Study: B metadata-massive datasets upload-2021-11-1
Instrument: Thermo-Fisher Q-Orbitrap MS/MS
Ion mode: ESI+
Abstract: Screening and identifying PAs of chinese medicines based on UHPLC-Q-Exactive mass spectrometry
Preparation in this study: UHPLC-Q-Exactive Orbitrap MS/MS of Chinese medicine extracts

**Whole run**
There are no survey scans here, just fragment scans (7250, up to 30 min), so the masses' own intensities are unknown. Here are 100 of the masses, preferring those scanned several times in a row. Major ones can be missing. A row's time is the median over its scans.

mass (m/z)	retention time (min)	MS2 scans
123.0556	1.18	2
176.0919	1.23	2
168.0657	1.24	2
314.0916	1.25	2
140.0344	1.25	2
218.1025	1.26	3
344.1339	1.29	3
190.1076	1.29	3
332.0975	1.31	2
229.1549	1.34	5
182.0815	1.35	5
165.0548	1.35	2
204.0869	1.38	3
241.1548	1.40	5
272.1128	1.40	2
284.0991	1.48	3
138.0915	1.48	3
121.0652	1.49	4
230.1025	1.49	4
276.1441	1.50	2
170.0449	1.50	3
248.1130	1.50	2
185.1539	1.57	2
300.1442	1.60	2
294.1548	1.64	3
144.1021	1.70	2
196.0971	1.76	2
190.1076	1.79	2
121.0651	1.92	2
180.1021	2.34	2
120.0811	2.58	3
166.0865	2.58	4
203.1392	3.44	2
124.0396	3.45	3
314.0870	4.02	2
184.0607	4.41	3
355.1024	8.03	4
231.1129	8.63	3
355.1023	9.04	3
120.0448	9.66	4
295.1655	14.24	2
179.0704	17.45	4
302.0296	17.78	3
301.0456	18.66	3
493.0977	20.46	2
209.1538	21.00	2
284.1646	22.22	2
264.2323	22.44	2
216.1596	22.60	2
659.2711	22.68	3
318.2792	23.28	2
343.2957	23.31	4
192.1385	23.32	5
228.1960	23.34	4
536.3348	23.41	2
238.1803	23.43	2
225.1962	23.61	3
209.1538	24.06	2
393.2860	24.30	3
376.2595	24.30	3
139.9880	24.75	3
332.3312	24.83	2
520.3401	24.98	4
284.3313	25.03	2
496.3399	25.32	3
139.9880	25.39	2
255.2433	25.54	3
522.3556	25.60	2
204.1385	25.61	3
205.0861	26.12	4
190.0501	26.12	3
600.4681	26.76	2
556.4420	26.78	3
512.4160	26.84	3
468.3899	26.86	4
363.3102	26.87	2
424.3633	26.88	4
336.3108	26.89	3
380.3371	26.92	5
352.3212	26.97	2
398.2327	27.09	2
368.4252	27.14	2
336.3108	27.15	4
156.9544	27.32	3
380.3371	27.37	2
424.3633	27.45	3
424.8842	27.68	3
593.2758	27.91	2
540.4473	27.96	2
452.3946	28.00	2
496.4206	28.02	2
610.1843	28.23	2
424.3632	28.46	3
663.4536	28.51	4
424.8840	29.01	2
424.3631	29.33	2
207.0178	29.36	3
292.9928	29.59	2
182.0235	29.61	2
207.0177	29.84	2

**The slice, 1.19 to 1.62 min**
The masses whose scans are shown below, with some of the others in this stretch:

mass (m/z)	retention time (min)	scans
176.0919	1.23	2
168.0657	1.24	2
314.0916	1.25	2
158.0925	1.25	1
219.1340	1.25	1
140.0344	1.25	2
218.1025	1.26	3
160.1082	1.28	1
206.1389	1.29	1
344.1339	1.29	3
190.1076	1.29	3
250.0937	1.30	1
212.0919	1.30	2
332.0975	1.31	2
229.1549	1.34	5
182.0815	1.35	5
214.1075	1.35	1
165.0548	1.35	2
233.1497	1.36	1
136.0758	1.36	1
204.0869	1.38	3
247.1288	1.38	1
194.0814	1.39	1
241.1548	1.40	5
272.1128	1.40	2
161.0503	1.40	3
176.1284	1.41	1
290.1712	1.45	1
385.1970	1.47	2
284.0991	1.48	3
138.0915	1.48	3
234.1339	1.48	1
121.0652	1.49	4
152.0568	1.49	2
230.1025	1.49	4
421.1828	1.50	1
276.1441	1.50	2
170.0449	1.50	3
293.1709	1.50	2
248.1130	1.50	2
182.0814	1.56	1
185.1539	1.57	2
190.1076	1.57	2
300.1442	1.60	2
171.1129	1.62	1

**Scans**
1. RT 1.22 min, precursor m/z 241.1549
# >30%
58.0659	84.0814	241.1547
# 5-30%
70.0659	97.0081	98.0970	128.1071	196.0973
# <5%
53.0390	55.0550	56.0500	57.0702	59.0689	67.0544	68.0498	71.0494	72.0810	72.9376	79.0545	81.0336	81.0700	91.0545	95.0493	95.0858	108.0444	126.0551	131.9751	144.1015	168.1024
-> Ion formula C12H21N2O3+; adduct and structure open.
Peak assignments: 55.0550 C4H7+ (C8H14N2O3 lost); 58.0659 C3H8N+ (C9H13NO3 lost); 70.0659 C4H8N+ (C8H13NO3 lost); 81.0336 C5H5O+ (C7H16N2O2 lost); 84.0814 C5H10N+ (C7H11NO3 lost); 98.0970 C6H12N+ (C6H9NO3 lost); 128.1071 C7H14NO+ (C5H7NO2 lost); 196.0973 C10H14NO3+ (C2H7N lost); 241.1547 C12H21N2O3+ precursor

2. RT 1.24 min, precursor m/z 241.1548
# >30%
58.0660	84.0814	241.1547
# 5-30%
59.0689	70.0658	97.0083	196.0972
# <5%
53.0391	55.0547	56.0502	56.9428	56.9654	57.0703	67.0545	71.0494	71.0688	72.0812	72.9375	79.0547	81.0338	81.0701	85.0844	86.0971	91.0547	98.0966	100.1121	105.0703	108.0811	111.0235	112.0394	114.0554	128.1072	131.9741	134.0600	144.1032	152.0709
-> Ion formula C12H21N2O3+; adduct and structure open. Class: Carboxylic acids and derivatives.
Peak assignments: 55.0547 C4H7+ (C8H14N2O3 lost); 58.0660 C3H8N+ (C9H13NO3 lost); 70.0658 C4H8N+ (C8H13NO3 lost); 84.0814 C5H10N+ (C7H11NO3 lost); 128.1072 C7H14NO+ (C5H7NO2 lost); 196.0972 C10H14NO3+ (C2H7N lost); 241.1547 C12H21N2O3+ precursor

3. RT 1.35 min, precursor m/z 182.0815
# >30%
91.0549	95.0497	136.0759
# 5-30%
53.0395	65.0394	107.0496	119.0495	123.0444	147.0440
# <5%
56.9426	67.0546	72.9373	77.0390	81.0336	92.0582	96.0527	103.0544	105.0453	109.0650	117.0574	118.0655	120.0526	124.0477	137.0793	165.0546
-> Level 2: Tyrosine | C9H11NO3 | [M+H]+ | NC(Cc1ccc(O)cc1)C(=O)O.
Peak assignments: 65.0394 C5H5+ (C4H7NO3 lost); 67.0546 C5H7+ (C4H5NO3 lost); 77.0390 C6H5+ phenyl; 91.0549 C7H7+ benzyl/tropylium; 95.0497 C6H7O+ (*c1ccc(O)cc1); 103.0544 C8H7+ (CH5NO3 lost); 107.0496 C7H7O+ hydroxybenzyl; 109.0650 C7H9O+ (*Cc1ccc(O)cc1); 118.0655 C8H8N+ (CH2O2 + H2O lost); 119.0495 C8H7O+ (CH5NO2 lost); 123.0444 C7H7O2+ (C2H5NO lost); 136.0759 C8H10NO+ tyrosine immonium; 147.0440 C9H7O2+ (H2O + NH3 lost); 165.0546 C9H9O3+ (NH3 lost)

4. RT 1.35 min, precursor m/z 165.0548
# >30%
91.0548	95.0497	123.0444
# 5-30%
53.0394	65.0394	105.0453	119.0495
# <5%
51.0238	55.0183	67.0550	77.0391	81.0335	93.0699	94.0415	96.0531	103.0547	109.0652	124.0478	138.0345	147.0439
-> Comes out with scan 3, and the two masses fit one molecule, C9H11NO3, as [M+H]+ there and [M+H-NH3]+ here. So this ion is probably C9H9O3+.
Peak assignments: 51.0238 C4H3+ (C5H6O3 lost); 53.0394 C4H5+ (C5H4O3 lost); 65.0394 C5H5+ (C4H4O3 lost); 67.0550 C5H7+ (C4H2O3 lost); 77.0391 C6H5+ (C3H4O3 lost); 91.0548 C7H7+ (C2H2O3 lost); 95.0497 C6H7O+ (C3H2O2 lost); 103.0547 C8H7+ (CH2O3 lost); 119.0495 C8H7O+ (CH2O2 lost); 123.0444 C7H7O2+ (C2H2O lost)

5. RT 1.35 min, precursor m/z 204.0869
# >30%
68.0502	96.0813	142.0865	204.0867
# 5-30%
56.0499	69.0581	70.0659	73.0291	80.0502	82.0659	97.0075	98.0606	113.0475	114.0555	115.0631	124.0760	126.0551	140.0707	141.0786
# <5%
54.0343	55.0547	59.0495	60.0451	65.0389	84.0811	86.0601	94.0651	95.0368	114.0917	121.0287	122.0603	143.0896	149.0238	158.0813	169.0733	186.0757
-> Ion C8H14NO5+, likely [M+H]+ of C8H13NO5; structure open.
Peak assignments: 56.0499 C3H6N+ (C5H8O5 lost); 65.0389 C5H5+ (C3H9NO5 lost); 68.0502 C4H6N+ (C4H8O5 lost); 70.0659 C4H8N+ (C4H6O5 lost); 73.0291 C3H5O2+ (C5H9NO3 lost); 80.0502 C5H6N+ (C3H8O5 lost); 82.0659 C5H8N+ (C3H6O5 lost); 94.0651 C6H8N+ (C2H6O5 lost); 96.0813 C6H10N+ (C2H4O5 lost); 98.0606 C5H8NO+ (C3H6O4 lost); 114.0555 C5H8NO2+ (C3H6O3 lost); 124.0760 C7H10NO+ (CH4O4 lost); 126.0551 C6H8NO2+ (C2H6O3 lost); 140.0707 C7H10NO2+ (CH2O2 + H2O lost); 142.0865 C7H12NO2+ (CH2O3 lost); 204.0867 C8H14NO5+ precursor

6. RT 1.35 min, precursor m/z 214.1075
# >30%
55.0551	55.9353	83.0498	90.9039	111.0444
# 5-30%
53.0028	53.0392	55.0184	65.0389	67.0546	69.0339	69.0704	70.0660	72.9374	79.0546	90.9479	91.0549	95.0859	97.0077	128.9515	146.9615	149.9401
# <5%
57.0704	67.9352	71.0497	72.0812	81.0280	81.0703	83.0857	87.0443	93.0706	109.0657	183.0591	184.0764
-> Ion formula C10H16NO4+; adduct and structure open.
Peak assignments: 53.0028 C3HO+ (C7H15NO3 lost); 53.0392 C4H5+ (C6H11NO4 lost); 55.0184 C3H3O+ (C7H13NO3 lost); 55.0551 C4H7+ (C6H9NO4 lost); 57.0704 C4H9+ (C6H7NO4 lost); 65.0389 C5H5+ (C5H11NO4 lost); 67.0546 C5H7+ (C5H9NO4 lost); 69.0339 C4H5O+ (C6H11NO3 lost); 69.0704 C5H9+ (C5H7NO4 lost); 71.0497 C4H7O+ (C6H9NO3 lost); 79.0546 C6H7+ (C4H9NO4 lost); 81.0703 C6H9+ (C4H7NO4 lost); 83.0498 C5H7O+ (C5H9NO3 lost); 83.0857 C6H11+ (C4H5NO4 lost); 87.0443 C4H7O2+ (C6H9NO2 lost); 91.0549 C7H7+ (C3H9NO4 lost); 95.0859 C7H11+ (C3H5NO4 lost); 111.0444 C6H7O2+ (C4H9NO2 lost)

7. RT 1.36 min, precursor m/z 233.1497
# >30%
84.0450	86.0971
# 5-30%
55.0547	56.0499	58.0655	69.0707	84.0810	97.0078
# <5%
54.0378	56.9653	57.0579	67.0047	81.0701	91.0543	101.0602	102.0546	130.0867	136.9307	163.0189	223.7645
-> Ion C10H21N2O4+, likely [M+H]+ of C10H20N2O4; structure open.
Candidates for C10H20N2O4 [M+H]+, with the chance of each: Ile-Thr, CCC(C)C(N)C(=O)NC(C(=O)O)C(C)O (26%); CCC(C)C(N)C(=O)OC(C)C(N)C(=O)O (3%); other (71%)
Peak assignments: 55.0547 C4H7+ (C6H14N2O4 lost); 56.0499 C3H6N+ (C7H15NO4 lost); 58.0655 C3H8N+ (C7H13NO4 lost); 69.0707 C5H9+ (C5H12N2O4 lost); 84.0450 C4H6NO+ (C6H15NO3 lost); 84.0810 C5H10N+ (C5H11NO4 lost); 86.0971 C5H12N+ (C5H9NO4 lost)

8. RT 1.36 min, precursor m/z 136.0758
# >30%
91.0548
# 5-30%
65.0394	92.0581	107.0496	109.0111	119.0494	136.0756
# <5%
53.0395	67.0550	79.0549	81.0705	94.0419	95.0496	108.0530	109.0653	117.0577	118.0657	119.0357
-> Ion formula C8H10NO+; adduct and structure open. Class: Phenols. Possibly formed in the source.
Peak assignments: 65.0394 C5H5+ (C3H5NO lost); 91.0548 C7H7+ (CH3NO lost); 107.0496 C7H7O+ (CH3N lost); 119.0494 C8H7O+ (NH3 lost); 136.0756 C8H10NO+ precursor

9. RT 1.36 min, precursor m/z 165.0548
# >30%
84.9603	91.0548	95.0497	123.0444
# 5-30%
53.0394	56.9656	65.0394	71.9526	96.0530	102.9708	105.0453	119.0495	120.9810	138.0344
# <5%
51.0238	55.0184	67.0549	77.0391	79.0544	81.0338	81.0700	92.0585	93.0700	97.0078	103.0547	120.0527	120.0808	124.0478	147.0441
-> Comes out with scan 3, and the two masses fit one molecule, C9H11NO3, as [M+H]+ there and [M+H-NH3]+ here. So this ion is probably C9H9O3+.
Peak assignments: 53.0394 C4H5+ (C5H4O3 lost); 65.0394 C5H5+ (C4H4O3 lost); 67.0549 C5H7+ (C4H2O3 lost); 77.0391 C6H5+ (C3H4O3 lost); 91.0548 C7H7+ (C2H2O3 lost); 95.0497 C6H7O+ (C3H2O2 lost); 103.0547 C8H7+ (CH2O3 lost); 119.0495 C8H7O+ (CH2O2 lost); 123.0444 C7H7O2+ (C2H2O lost)

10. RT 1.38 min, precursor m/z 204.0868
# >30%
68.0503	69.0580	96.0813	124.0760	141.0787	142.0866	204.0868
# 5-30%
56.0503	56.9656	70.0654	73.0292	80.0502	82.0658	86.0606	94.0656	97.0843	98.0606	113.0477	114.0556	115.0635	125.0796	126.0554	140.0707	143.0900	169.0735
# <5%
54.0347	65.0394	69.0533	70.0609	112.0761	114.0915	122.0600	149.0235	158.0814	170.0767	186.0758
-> Ion C8H14NO5+, likely [M+H]+ of C8H13NO5; structure open.
Peak assignments: 54.0347 C3H4N+ (C5H10O5 lost); 56.0503 C3H6N+ (C5H8O5 lost); 65.0394 C5H5+ (C3H9NO5 lost); 68.0503 C4H6N+ (C4H8O5 lost); 70.0654 C4H8N+ (C4H6O5 lost); 73.0292 C3H5O2+ (C5H9NO3 lost); 80.0502 C5H6N+ (C3H8O5 lost); 82.0658 C5H8N+ (C3H6O5 lost); 86.0606 C4H8NO+ (C4H6O4 lost); 94.0656 C6H8N+ (C2H6O5 lost); 96.0813 C6H10N+ (C2H4O5 lost); 98.0606 C5H8NO+ (C3H6O4 lost); 112.0761 C6H10NO+ (C2H4O4 lost); 114.0556 C5H8NO2+ (C3H6O3 lost); 124.0760 C7H10NO+ (CH4O4 lost); 126.0554 C6H8NO2+ (C2H6O3 lost); 140.0707 C7H10NO2+ (CH2O2 + H2O lost); 142.0866 C7H12NO2+ (CH2O3 lost); 158.0814 C7H12NO3+ (CH2O2 lost); 169.0735 C8H11NO3+•; 186.0758 C8H12NO4+ (H2O lost); 204.0868 C8H14NO5+ precursor

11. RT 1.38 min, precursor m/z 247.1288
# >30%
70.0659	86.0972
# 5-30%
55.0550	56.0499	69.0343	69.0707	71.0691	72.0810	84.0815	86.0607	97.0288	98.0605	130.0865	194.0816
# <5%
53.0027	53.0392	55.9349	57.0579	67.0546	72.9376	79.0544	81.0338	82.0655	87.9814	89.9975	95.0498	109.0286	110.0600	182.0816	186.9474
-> Ion C10H19N2O5+, likely [M+H]+ of C10H18N2O5; structure open.
Candidates for C10H18N2O5 [M+H]+, with the chance of each: O=C1NCCCCN1C1OC(CO)C(O)C1O (7%); Ile-Asp, CCC(C)C(N)C(=O)NC(CC(=O)O)C(=O)O (4%); other (89%)
Peak assignments: 55.0550 C4H7+ (C6H12N2O5 lost); 56.0499 C3H6N+ (C7H13NO5 lost); 69.0343 C4H5O+ (C6H14N2O4 lost); 69.0707 C5H9+ (C5H10N2O5 lost); 70.0659 C4H8N+ (C6H11NO5 lost); 72.0810 C4H10N+ (C6H9NO5 lost); 84.0815 C5H10N+ (C5H9NO5 lost); 86.0607 C4H8NO+ (C6H11NO4 lost); 86.0972 C5H12N+ (C5H7NO5 lost); 97.0288 C5H5O2+ (C5H14N2O3 lost); 98.0605 C5H8NO+ (C5H11NO4 lost); 130.0865 C6H12NO2+ (C4H7NO3 lost); 194.0816 C10H12NO3+ (2 H2O + NH3 lost)

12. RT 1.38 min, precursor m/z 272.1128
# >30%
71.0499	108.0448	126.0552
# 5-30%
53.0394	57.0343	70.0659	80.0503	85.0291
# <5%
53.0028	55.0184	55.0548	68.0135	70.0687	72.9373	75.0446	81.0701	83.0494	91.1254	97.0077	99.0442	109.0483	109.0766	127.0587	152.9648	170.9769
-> Ion C12H18NO6+, likely [M+H]+ of C12H17NO6; structure open.
Peak assignments: 53.0394 C4H5+; 57.0343 C3H5O+; 68.0135 C3H2NO+; 70.0659 C4H8N+; 71.0499 C4H7O+; 80.0503 C5H6N+ (C7H12O6 lost); 85.0291 C4H5O2+ (C8H13NO4 lost); 108.0448 C6H6NO+ (C6H12O5 lost); 126.0552 C6H8NO2+ (C6H10O4 lost)

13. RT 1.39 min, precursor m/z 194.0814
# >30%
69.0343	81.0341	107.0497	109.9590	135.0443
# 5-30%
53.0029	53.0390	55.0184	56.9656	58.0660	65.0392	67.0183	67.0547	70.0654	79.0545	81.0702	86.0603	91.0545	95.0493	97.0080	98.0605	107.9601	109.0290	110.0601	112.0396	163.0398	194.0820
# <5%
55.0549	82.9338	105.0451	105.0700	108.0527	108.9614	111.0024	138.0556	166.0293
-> Ion formula C10H12NO3+; adduct and structure open. Possibly formed in the source.
Peak assignments: 53.0029 C3HO+ (C7H11NO2 lost); 53.0390 C4H5+ (C6H7NO3 lost); 55.0184 C3H3O+ (C7H9NO2 lost); 55.0549 C4H7+ (C6H5NO3 lost); 58.0660 C3H8N+ (C7H4O3 lost); 65.0392 C5H5+ (C5H7NO3 lost); 67.0183 C4H3O+ (C6H9NO2 lost); 67.0547 C5H7+ (C5H5NO3 lost); 69.0343 C4H5O+ (C6H7NO2 lost); 70.0654 C4H8N+ (C6H4O3 lost); 79.0545 C6H7+ (C4H5NO3 lost); 81.0341 C5H5O+ (C5H7NO2 lost); 81.0702 C6H9+ (C4H3NO3 lost); 86.0603 C4H8NO+ (C6H4O2 lost); 91.0545 C7H7+ (C3H5NO3 lost); 95.0493 C6H7O+ (C4H5NO2 lost); 98.0605 C5H8NO+ (C5H4O2 lost); 105.0700 C8H9+ (C2H3NO3 lost); 107.0497 C7H7O+ (C3H5NO2 lost); 109.0290 C6H5O2+ (C4H7NO lost); 110.0601 C6H8NO+ (C4H4O2 lost); 112.0396 C5H6NO2+ (C5H6O lost); 135.0443 C8H7O2+ (C2H5NO lost); 138.0556 C7H8NO2+ (C3H4O lost); 163.0398 C9H7O3+ (CH5N lost); 194.0820 C10H12NO3+ precursor

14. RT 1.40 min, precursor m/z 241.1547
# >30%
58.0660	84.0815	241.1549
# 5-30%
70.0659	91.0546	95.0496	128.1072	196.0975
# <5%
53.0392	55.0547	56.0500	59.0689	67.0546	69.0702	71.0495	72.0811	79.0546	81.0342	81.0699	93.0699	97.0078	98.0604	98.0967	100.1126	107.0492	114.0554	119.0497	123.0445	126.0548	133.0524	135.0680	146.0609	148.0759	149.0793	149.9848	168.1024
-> Ion formula C12H21N2O3+; adduct and structure open.
Peak assignments: 55.0547 C4H7+ (C8H14N2O3 lost); 58.0660 C3H8N+ (C9H13NO3 lost); 70.0659 C4H8N+ (C8H13NO3 lost); 84.0815 C5H10N+ (C7H11NO3 lost); 91.0546 C7H7+ (C5H14N2O3 lost); 95.0496 C6H7O+ (C6H14N2O2 lost); 98.0967 C6H12N+ (C6H9NO3 lost); 123.0445 C7H7O2+ (C5H14N2O lost); 128.1072 C7H14NO+ (C5H7NO2 lost); 196.0975 C10H14NO3+ (C2H7N lost); 241.1549 C12H21N2O3+ precursor

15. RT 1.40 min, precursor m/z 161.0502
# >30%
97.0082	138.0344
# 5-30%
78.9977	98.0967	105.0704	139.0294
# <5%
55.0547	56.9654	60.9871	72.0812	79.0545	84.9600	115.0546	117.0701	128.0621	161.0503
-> No formula scored well. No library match.

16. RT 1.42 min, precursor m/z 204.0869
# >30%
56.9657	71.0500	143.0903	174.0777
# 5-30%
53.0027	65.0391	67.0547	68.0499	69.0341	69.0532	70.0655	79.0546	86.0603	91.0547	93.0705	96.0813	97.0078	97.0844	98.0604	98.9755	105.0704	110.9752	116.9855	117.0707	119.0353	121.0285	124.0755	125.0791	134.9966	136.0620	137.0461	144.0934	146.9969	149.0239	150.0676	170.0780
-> Ion formula C8H14NO5+; adduct and structure open. A better scan would help confirm this.

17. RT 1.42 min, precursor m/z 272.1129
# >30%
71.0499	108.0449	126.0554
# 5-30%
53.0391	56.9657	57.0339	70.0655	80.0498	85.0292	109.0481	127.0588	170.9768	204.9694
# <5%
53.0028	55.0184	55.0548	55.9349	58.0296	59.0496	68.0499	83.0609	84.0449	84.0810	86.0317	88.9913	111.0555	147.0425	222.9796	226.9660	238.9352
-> Ion C12H18NO6+, likely [M+H]+ of C12H17NO6; structure open.
Peak assignments: 53.0391 C4H5+; 57.0339 C3H5O+; 70.0655 C4H8N+; 71.0499 C4H7O+; 80.0498 C5H6N+ (C7H12O6 lost); 85.0292 C4H5O2+ (C8H13NO4 lost); 108.0449 C6H6NO+ (C6H12O5 lost); 126.0554 C6H8NO2+ (C6H10O4 lost)

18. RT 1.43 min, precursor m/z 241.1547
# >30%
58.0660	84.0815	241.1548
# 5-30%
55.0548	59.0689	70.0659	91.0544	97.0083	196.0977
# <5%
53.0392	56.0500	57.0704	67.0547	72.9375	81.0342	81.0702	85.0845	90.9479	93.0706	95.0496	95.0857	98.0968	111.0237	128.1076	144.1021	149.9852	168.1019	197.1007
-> Ion formula C12H21N2O3+; adduct and structure open.
Peak assignments: 55.0548 C4H7+ (C8H14N2O3 lost); 58.0660 C3H8N+ (C9H13NO3 lost); 70.0659 C4H8N+ (C8H13NO3 lost); 84.0815 C5H10N+ (C7H11NO3 lost); 91.0544 C7H7+ (C5H14N2O3 lost); 196.0977 C10H14NO3+ (C2H7N lost); 241.1548 C12H21N2O3+ precursor

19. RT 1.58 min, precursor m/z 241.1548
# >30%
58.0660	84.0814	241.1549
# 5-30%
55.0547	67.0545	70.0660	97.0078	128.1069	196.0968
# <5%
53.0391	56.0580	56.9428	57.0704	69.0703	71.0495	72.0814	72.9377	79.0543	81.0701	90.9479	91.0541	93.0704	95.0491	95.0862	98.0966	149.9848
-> Ion formula C12H21N2O3+; adduct and structure open.
Peak assignments: 55.0547 C4H7+ (C8H14N2O3 lost); 58.0660 C3H8N+ (C9H13NO3 lost); 67.0545 C5H7+ (C7H14N2O3 lost); 70.0660 C4H8N+ (C8H13NO3 lost); 84.0814 C5H10N+ (C7H11NO3 lost); 128.1069 C7H14NO+ (C5H7NO2 lost); 196.0968 C10H14NO3+ (C2H7N lost); 241.1549 C12H21N2O3+ precursor

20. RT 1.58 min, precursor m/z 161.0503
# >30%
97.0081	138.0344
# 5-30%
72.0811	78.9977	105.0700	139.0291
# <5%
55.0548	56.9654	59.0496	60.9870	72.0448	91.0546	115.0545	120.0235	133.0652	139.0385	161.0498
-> No formula scored well. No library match.

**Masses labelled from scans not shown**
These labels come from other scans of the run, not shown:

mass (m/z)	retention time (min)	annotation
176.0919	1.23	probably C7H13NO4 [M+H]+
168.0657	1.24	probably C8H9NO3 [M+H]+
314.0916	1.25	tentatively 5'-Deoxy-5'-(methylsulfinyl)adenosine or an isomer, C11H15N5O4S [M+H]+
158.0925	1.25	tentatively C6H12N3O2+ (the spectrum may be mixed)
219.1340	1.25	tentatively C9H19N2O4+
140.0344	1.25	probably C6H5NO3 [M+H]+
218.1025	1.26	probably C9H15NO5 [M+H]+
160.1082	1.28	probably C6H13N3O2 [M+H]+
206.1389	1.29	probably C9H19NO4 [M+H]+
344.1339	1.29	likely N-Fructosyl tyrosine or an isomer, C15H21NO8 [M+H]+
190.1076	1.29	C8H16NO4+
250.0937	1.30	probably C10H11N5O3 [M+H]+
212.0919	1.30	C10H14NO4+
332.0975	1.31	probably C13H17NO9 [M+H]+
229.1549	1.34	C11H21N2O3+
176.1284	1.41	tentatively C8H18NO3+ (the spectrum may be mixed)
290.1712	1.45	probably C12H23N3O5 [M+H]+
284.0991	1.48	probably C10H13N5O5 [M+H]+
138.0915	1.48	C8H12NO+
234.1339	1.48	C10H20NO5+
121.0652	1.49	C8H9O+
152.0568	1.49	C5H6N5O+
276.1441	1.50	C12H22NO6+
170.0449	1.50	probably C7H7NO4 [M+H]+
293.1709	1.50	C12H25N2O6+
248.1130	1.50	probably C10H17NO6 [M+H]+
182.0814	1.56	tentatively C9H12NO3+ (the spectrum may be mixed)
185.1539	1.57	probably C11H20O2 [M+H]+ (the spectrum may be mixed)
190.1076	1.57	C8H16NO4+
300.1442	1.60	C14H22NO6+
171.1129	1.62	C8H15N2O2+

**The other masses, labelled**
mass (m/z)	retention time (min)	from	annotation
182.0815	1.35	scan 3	putatively Tyrosine, C9H11NO3 [M+H]+
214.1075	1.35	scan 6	C10H16NO4+
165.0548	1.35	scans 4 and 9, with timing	probably [M+H-NH3]+ of the molecule that gives 182.0815 (putatively Tyrosine)
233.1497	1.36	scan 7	probably C10H20N2O4 [M+H]+
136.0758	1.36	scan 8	C8H10NO+
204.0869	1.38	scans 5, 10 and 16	probably C8H13NO5 [M+H]+
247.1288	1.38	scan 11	probably C10H18N2O5 [M+H]+
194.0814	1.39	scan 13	C10H12NO3+
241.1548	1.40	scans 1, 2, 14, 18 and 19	C12H21N2O3+
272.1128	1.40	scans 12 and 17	probably C12H17NO6 [M+H]+
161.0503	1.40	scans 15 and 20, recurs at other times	unknown (perhaps background, or a peak's tail)
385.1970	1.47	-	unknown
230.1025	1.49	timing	probably [M+H-H2O]+ of the molecule that gives 248.1130 (C10H17NO6)
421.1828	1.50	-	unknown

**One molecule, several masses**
- At 1.35 min, 2 masses probably come from one molecule, putatively Tyrosine (C9H11NO3): 182.0815 [M+H]+ and 165.0548 [M+H-NH3]+.
- At 1.50 min, 2 masses probably come from one molecule, C10H17NO6: 248.1130 [M+H]+ and 230.1025 [M+H-H2O]+.